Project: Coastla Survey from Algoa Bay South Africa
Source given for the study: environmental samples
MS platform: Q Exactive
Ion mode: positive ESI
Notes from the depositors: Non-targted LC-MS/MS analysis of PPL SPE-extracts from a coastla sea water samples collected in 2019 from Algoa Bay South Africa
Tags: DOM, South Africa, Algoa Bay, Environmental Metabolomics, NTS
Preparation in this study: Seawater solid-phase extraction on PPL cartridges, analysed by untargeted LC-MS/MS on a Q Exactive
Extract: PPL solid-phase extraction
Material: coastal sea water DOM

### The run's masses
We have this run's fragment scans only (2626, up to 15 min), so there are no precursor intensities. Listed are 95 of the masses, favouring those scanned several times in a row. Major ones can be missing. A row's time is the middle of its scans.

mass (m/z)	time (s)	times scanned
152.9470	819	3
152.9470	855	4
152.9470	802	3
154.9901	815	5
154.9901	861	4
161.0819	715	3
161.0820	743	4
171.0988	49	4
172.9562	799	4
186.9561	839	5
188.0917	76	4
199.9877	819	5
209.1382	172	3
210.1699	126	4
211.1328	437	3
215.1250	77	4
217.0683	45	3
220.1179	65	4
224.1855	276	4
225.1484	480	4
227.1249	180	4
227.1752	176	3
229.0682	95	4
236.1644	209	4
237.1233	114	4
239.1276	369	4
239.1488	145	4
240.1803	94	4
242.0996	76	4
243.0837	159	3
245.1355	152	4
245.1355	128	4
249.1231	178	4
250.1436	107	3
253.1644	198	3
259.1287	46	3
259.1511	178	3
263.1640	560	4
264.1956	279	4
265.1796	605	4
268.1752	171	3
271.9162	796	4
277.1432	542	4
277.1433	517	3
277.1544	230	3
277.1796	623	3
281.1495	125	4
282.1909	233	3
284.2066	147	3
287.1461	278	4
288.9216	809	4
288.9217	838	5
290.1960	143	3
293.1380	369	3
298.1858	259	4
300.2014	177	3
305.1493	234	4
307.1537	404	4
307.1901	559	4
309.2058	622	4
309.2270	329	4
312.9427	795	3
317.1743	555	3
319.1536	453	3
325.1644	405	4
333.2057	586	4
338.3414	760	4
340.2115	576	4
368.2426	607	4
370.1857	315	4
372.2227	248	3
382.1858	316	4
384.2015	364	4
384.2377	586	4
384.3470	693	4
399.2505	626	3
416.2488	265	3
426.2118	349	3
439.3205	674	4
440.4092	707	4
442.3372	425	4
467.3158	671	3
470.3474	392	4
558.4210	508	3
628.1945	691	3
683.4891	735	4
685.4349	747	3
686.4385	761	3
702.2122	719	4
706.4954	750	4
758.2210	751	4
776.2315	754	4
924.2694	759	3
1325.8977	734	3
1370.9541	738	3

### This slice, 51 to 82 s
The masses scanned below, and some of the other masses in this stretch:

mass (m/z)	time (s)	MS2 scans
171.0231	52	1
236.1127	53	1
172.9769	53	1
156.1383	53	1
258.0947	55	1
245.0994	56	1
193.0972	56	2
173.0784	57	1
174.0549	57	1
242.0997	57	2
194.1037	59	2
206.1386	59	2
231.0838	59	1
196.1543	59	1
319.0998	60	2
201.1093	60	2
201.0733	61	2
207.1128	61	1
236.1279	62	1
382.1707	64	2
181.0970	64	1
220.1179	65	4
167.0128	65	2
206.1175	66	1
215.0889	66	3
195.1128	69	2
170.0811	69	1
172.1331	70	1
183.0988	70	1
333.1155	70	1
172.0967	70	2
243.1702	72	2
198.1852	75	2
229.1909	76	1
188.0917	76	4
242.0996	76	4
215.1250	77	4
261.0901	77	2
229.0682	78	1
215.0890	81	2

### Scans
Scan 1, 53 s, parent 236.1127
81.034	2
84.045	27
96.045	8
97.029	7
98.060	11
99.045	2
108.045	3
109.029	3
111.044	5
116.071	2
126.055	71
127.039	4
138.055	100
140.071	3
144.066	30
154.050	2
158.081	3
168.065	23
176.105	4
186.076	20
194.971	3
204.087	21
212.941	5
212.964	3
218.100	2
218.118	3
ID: Likely Methyl 2-acetamido-2-deoxy-glucopyranoside, COC1OC(CO)C(O)C(O)C1NC(C)=O or a close isomer (C9H17NO6, [M+H]+). Estimated probability 0.77. Class: Organooxygen compounds.
Annotated peaks:
- 84.045 C4H6NO+
- 96.045 C5H6NO+
- 97.029 C5H5O2+
- 98.060 C5H8NO+
- 111.044 C6H7O2+
- 126.055 C6H8NO2+
- 138.055 C7H8NO2+
- 144.066 C6H10NO3+ loss of C3H8O3
- 168.065 C8H10NO3+
- 186.076 C8H12NO4+
- 204.087 C8H14NO5+ loss of CH4O

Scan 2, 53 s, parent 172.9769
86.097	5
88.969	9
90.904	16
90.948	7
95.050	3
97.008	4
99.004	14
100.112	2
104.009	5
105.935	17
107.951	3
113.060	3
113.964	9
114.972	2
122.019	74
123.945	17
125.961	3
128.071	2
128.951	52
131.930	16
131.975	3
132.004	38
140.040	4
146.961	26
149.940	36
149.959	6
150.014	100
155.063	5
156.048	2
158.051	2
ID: Likely inorganic or metal-containing ion. Estimated probability 0.80.

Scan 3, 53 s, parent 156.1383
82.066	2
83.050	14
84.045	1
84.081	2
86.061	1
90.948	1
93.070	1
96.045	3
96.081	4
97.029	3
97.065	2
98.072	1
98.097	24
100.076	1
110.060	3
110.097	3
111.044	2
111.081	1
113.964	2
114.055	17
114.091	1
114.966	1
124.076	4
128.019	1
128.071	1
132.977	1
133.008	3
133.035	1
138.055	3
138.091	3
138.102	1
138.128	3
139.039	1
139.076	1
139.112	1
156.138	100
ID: Likely formula C9H17NO ([M+H]+, ion C9H18NO+). Estimated probability 0.83.
Annotated peaks:
- 82.066 C5H8N+ loss of C4H10O
- 83.050 C5H7O+ loss of C4H11N
- 84.081 C5H10N+ loss of C4H8O
- 86.061 C4H8NO+ loss of C5H10
- 96.081 C6H10N+ loss of C3H8O
- 97.065 C6H9O+ loss of C3H9N
- 98.097 C6H12N+ loss of C3H6O
- 100.076 C5H10NO+ loss of C4H8
- 110.097 C7H12N+ loss of C2H6O
- 138.128 C9H16N+ loss of H2O
- 139.112 C9H15O+ loss of NH3
- 156.138 C9H18NO+ precursor

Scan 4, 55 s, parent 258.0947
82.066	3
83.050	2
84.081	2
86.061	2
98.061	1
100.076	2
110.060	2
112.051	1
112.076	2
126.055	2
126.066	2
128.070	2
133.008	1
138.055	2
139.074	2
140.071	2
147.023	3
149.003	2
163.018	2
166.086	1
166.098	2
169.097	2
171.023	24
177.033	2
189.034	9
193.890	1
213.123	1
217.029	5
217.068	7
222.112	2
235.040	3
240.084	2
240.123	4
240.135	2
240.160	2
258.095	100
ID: Comes out with scan 1, and the two masses fit one molecule, C9H17NO6, as [M+H]+ there and [M+Na]+ here. So this ion is probably C9H17NNaO6+.

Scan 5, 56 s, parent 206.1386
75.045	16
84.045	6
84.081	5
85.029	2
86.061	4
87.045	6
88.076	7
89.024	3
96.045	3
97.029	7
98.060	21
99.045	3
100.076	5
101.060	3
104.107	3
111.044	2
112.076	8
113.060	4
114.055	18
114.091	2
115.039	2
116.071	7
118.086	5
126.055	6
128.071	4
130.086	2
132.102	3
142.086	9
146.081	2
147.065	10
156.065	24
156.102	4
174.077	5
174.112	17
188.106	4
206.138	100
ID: Ion formula C9H20NO4+; adduct and structure open. Estimated probability 0.91.
Annotated peaks:
- 75.045 C3H7O2+
- 84.045 C4H6NO+
- 84.081 C5H10N+
- 85.029 C4H5O2+
- 86.061 C4H8NO+
- 87.045 C4H7O2+
- 88.076 C4H10NO+
- 89.024 C3H5O3+
- 96.045 C5H6NO+
- 97.029 C5H5O2+
- 98.060 C5H8NO+
- 99.045 C5H7O2+
- 100.076 C5H10NO+
- 101.060 C5H9O2+
- 104.107 C5H14NO+
- 111.044 C6H7O2+
- 112.076 C6H10NO+
- 113.060 C6H9O2+
- 114.091 C6H12NO+ loss of C3H8O3
- 116.071 C5H10NO2+ loss of C4H10O2
- 118.086 C5H12NO2+ loss of C4H8O2
- 126.055 C6H8NO2+
- 128.071 C6H10NO2+
- 130.086 C6H12NO2+ loss of C3H8O2
- 132.102 C6H14NO2+ loss of C3H6O2
- 142.086 C7H12NO2+
- 146.081 C6H12NO3+ loss of C3H8O
- 147.065 C6H11O4+ loss of C3H9N
- 156.102 C8H14NO2+
- 174.112 C8H16NO3+ loss of CH4O
- 206.138 C9H20NO4+ precursor

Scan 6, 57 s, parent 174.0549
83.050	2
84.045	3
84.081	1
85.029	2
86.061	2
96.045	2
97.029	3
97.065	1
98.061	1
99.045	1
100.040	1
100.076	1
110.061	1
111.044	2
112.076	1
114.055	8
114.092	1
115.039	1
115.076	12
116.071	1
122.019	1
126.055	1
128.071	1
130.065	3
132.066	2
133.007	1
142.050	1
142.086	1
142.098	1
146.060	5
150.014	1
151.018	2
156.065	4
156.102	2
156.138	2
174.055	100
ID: Ion formula C10H8NO2+; adduct and structure open. A better scan would help confirm this.

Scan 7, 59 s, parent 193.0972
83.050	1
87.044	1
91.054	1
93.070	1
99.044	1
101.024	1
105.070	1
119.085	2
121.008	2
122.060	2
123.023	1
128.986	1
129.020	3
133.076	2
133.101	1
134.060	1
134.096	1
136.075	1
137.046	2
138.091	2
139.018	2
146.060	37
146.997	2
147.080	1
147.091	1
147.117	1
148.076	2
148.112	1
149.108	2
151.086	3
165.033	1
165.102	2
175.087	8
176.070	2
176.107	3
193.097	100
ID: Tentatively 3-[2-(hydroxyamino)ethyl]-1H-indol-5-ol, ONCCc1c[nH]c2ccc(O)cc12 (C10H12N2O2, [M+H]+). Estimated probability 0.57.
Annotated peaks:
- 119.085 C9H11+ loss of CH2N2O2
- 122.060 C7H8NO+ loss of C3H5NO
- 133.076 C8H9N2+ loss of C2H4O2
- 138.091 C8H12NO+ loss of C2HNO
- 146.060 C9H8NO+ loss of CH5NO
- 148.076 C9H10NO+ loss of CH3NO
- 149.108 C9H13N2+ loss of CO2
- 151.086 C8H11N2O+ loss of C2H2O
- 165.102 C9H13N2O+ loss of CO
- 175.087 C10H11N2O+ loss of H2O
- 176.070 C10H10NO2+ loss of NH3
- 193.097 C10H13N2O2+ precursor
Candidates for C10H12N2O2 [M+H]+, with the chance of each:
- 0.57 3-[2-(hydroxyamino)ethyl]-1H-indol-5-ol, ONCCc1c[nH]c2ccc(O)cc12
- 0.03 O=c1cccc2n1CC1CC2CNO1 (in silico)
- 0.40 other

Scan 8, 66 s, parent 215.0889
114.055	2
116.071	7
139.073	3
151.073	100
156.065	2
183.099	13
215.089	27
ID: Ion formula probably C8H16NaO5+. This spectrum alone may not be enough to confirm it. Estimated probability 0.56.
Annotated peaks:
- 151.073 C7H12NaO2+ loss of CH2O2 + H2O
- 215.089 C8H16NaO5+ precursor

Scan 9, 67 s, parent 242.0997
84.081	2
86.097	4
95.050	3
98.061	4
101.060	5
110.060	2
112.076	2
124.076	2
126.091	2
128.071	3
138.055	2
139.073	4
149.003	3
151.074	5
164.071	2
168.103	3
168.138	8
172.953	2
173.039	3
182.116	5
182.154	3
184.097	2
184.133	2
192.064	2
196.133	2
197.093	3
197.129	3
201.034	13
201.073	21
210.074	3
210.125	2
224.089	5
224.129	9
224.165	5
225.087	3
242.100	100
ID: Ion formula probably C9H17NNaO5+. Estimated probability 0.54.
Annotated peaks:
- 84.081 C5H10N+
- 86.097 C5H12N+
- 95.050 C6H7O+
- 98.061 C5H8NO+
- 101.060 C5H9O2+
- 110.060 C6H8NO+
- 112.076 C6H10NO+
- 124.076 C7H10NO+
- 126.091 C7H12NO+
- 128.071 C6H10NO2+
- 138.055 C7H8NO2+
- 139.073 C6H12NaO2+
- 151.074 C7H12NaO2+ loss of C2H5NO3
- 164.071 C9H10NO2+
- 168.103 C9H14NO2+
- 184.097 C9H14NO3+
- 201.073 C7H14NaO5+ loss of C2H3N
- 210.074 C8H13NNaO4+ loss of CH4O
- 224.089 C9H15NNaO4+ loss of H2O
- 242.100 C9H17NNaO5+ precursor

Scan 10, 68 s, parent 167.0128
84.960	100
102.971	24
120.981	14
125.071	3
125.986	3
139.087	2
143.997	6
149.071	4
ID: Likely inorganic or metal-containing ion. Estimated probability 0.80.

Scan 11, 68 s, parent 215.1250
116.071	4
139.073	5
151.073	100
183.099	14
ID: Ion formula probably C7H15N6O2+. This ion alone may not settle the call. Estimated probability 0.85.
Annotated peaks:
- 183.099 C6H11N6O+ loss of CH4O

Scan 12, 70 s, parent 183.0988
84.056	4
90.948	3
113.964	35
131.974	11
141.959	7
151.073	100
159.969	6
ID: Ion formula probably C6H11N6O+. This ion alone may not settle the call. Estimated probability 0.78.
Annotated peaks:
- 84.056 C3H6N3+ loss of C3H5N3O

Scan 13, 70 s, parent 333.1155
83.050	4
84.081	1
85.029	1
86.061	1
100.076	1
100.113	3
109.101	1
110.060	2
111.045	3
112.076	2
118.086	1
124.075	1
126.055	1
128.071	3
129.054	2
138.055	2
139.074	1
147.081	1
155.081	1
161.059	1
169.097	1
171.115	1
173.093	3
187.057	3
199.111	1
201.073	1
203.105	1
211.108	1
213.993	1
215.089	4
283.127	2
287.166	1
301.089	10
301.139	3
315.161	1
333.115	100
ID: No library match. No confident formula. Neutral losses: CH4O to 301.089, C5H8O4 to 201.073, C6H10O4 to 187.057. Low-mass fragments fit 173.093 C7H13N2O3+, 169.097 C8H13N2O2+, 155.081 C7H11N2O2+, 138.055 C7H8NO2+, 129.054 C6H9O3+, 128.071 C6H10NO2+, 126.055 C6H8NO2+, 124.075 C7H10NO+, 118.086 C5H12NO2+, 112.076 C6H10NO+, 111.045 C6H7O2+, 110.060 C6H8NO+, 109.101 C8H13+, 100.113 C6H14N+, 100.076 C5H10NO+, 85.029 C4H5O2+, 84.081 C5H10N+.

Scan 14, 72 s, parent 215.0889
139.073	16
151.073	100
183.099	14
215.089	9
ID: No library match. No confident formula. Neutral losses: CH2O2 + H2O to 151.073.

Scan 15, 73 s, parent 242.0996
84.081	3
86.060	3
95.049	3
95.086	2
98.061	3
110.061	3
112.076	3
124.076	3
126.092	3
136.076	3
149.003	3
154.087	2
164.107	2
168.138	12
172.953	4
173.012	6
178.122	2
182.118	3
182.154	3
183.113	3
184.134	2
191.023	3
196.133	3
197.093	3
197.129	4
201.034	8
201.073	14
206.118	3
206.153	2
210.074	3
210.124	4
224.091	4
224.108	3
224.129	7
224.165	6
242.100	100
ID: Ion formula probably C9H17NNaO5+. This ion alone may not settle the call.

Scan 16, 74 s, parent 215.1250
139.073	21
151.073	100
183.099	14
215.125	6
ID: Likely formula C7H14N6O2 ([M+H]+, ion C7H15N6O2+). A better scan would help confirm this. Estimated probability 0.93.
Annotated peaks:
- 183.099 C6H11N6O+ loss of CH4O
- 215.125 C7H15N6O2+ precursor

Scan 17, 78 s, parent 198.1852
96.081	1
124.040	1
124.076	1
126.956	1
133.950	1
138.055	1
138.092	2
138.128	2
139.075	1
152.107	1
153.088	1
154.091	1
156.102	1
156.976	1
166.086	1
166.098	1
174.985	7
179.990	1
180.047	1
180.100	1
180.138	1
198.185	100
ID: Ion formula probably C12H24NO+. This spectrum alone may not be enough to confirm it.

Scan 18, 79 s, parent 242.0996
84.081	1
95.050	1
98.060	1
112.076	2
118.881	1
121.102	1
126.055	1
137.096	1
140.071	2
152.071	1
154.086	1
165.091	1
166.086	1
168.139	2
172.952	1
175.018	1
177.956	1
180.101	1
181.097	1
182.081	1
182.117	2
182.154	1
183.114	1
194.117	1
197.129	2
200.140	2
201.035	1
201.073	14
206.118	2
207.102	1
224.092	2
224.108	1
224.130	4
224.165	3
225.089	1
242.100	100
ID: Ion formula probably C9H17NNaO5+. A better scan would help confirm this.

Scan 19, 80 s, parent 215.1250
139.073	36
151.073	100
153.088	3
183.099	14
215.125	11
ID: [M+H]+ of C7H14N6O2; a weak lead is 2-N,4-N-bis(methoxymethyl)-1,3,5-triazine-2,4,6-triamine, COCNc1nc(N)nc(NCOC)n1 or something close to it. Estimated probability 0.50.
Annotated peaks:
- 183.099 C6H11N6O+ loss of CH4O
- 215.125 C7H15N6O2+ precursor

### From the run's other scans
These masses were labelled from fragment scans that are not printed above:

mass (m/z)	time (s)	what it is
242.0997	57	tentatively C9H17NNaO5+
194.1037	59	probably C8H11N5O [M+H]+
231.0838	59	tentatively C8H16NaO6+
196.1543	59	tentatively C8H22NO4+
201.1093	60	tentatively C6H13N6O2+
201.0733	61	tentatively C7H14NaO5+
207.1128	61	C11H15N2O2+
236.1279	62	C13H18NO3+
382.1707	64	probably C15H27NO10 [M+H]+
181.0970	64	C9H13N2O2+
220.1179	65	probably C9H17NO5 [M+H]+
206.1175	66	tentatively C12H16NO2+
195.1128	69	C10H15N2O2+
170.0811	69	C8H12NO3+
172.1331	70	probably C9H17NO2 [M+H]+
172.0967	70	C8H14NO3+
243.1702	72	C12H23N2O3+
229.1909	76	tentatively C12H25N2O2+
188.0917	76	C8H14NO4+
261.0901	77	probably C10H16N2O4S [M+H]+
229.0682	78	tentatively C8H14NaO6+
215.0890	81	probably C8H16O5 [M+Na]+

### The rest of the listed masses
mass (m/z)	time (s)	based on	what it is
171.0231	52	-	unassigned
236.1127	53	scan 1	likely Methyl 2-acetamido-2-deoxy-glucopyranoside or an isomer, C9H17NO6 [M+H]+
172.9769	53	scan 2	probably an inorganic or metal-containing ion
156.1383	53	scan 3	probably C9H17NO [M+H]+
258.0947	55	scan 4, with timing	probably [M+Na]+ of the molecule that gives 236.1127 (likely Methyl 2-acetamido-2-deoxy-glucopyranoside or an isomer)
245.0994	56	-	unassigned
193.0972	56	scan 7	tentatively 3-[2-(hydroxyamino)ethyl]-1H-indol-5-ol, C10H12N2O2 [M+H]+
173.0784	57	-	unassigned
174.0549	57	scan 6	probably C10H8NO2+
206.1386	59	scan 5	C9H20NO4+
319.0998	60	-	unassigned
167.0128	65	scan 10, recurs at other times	probably an inorganic or metal-containing ion (perhaps background, or a peak's tail)
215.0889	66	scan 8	tentatively C8H16NaO5+
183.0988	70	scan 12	tentatively C6H11N6O+
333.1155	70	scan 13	unassigned
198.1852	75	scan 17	tentatively C12H24NO+
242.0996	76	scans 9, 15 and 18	tentatively C9H17NNaO5+
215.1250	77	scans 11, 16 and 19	tentatively 2-N,4-N-bis(methoxymethyl)-1,3,5-triazine-2,4,6-triamine or an isomer, C7H14N6O2 [M+H]+, usually a lab contaminant

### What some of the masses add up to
- At 53 s, 2 masses probably come from one molecule, likely Methyl 2-acetamido-2-deoxy-glucopyranoside or an isomer (C9H17NO6): 236.1127 [M+H]+ and 258.0947 [M+Na]+.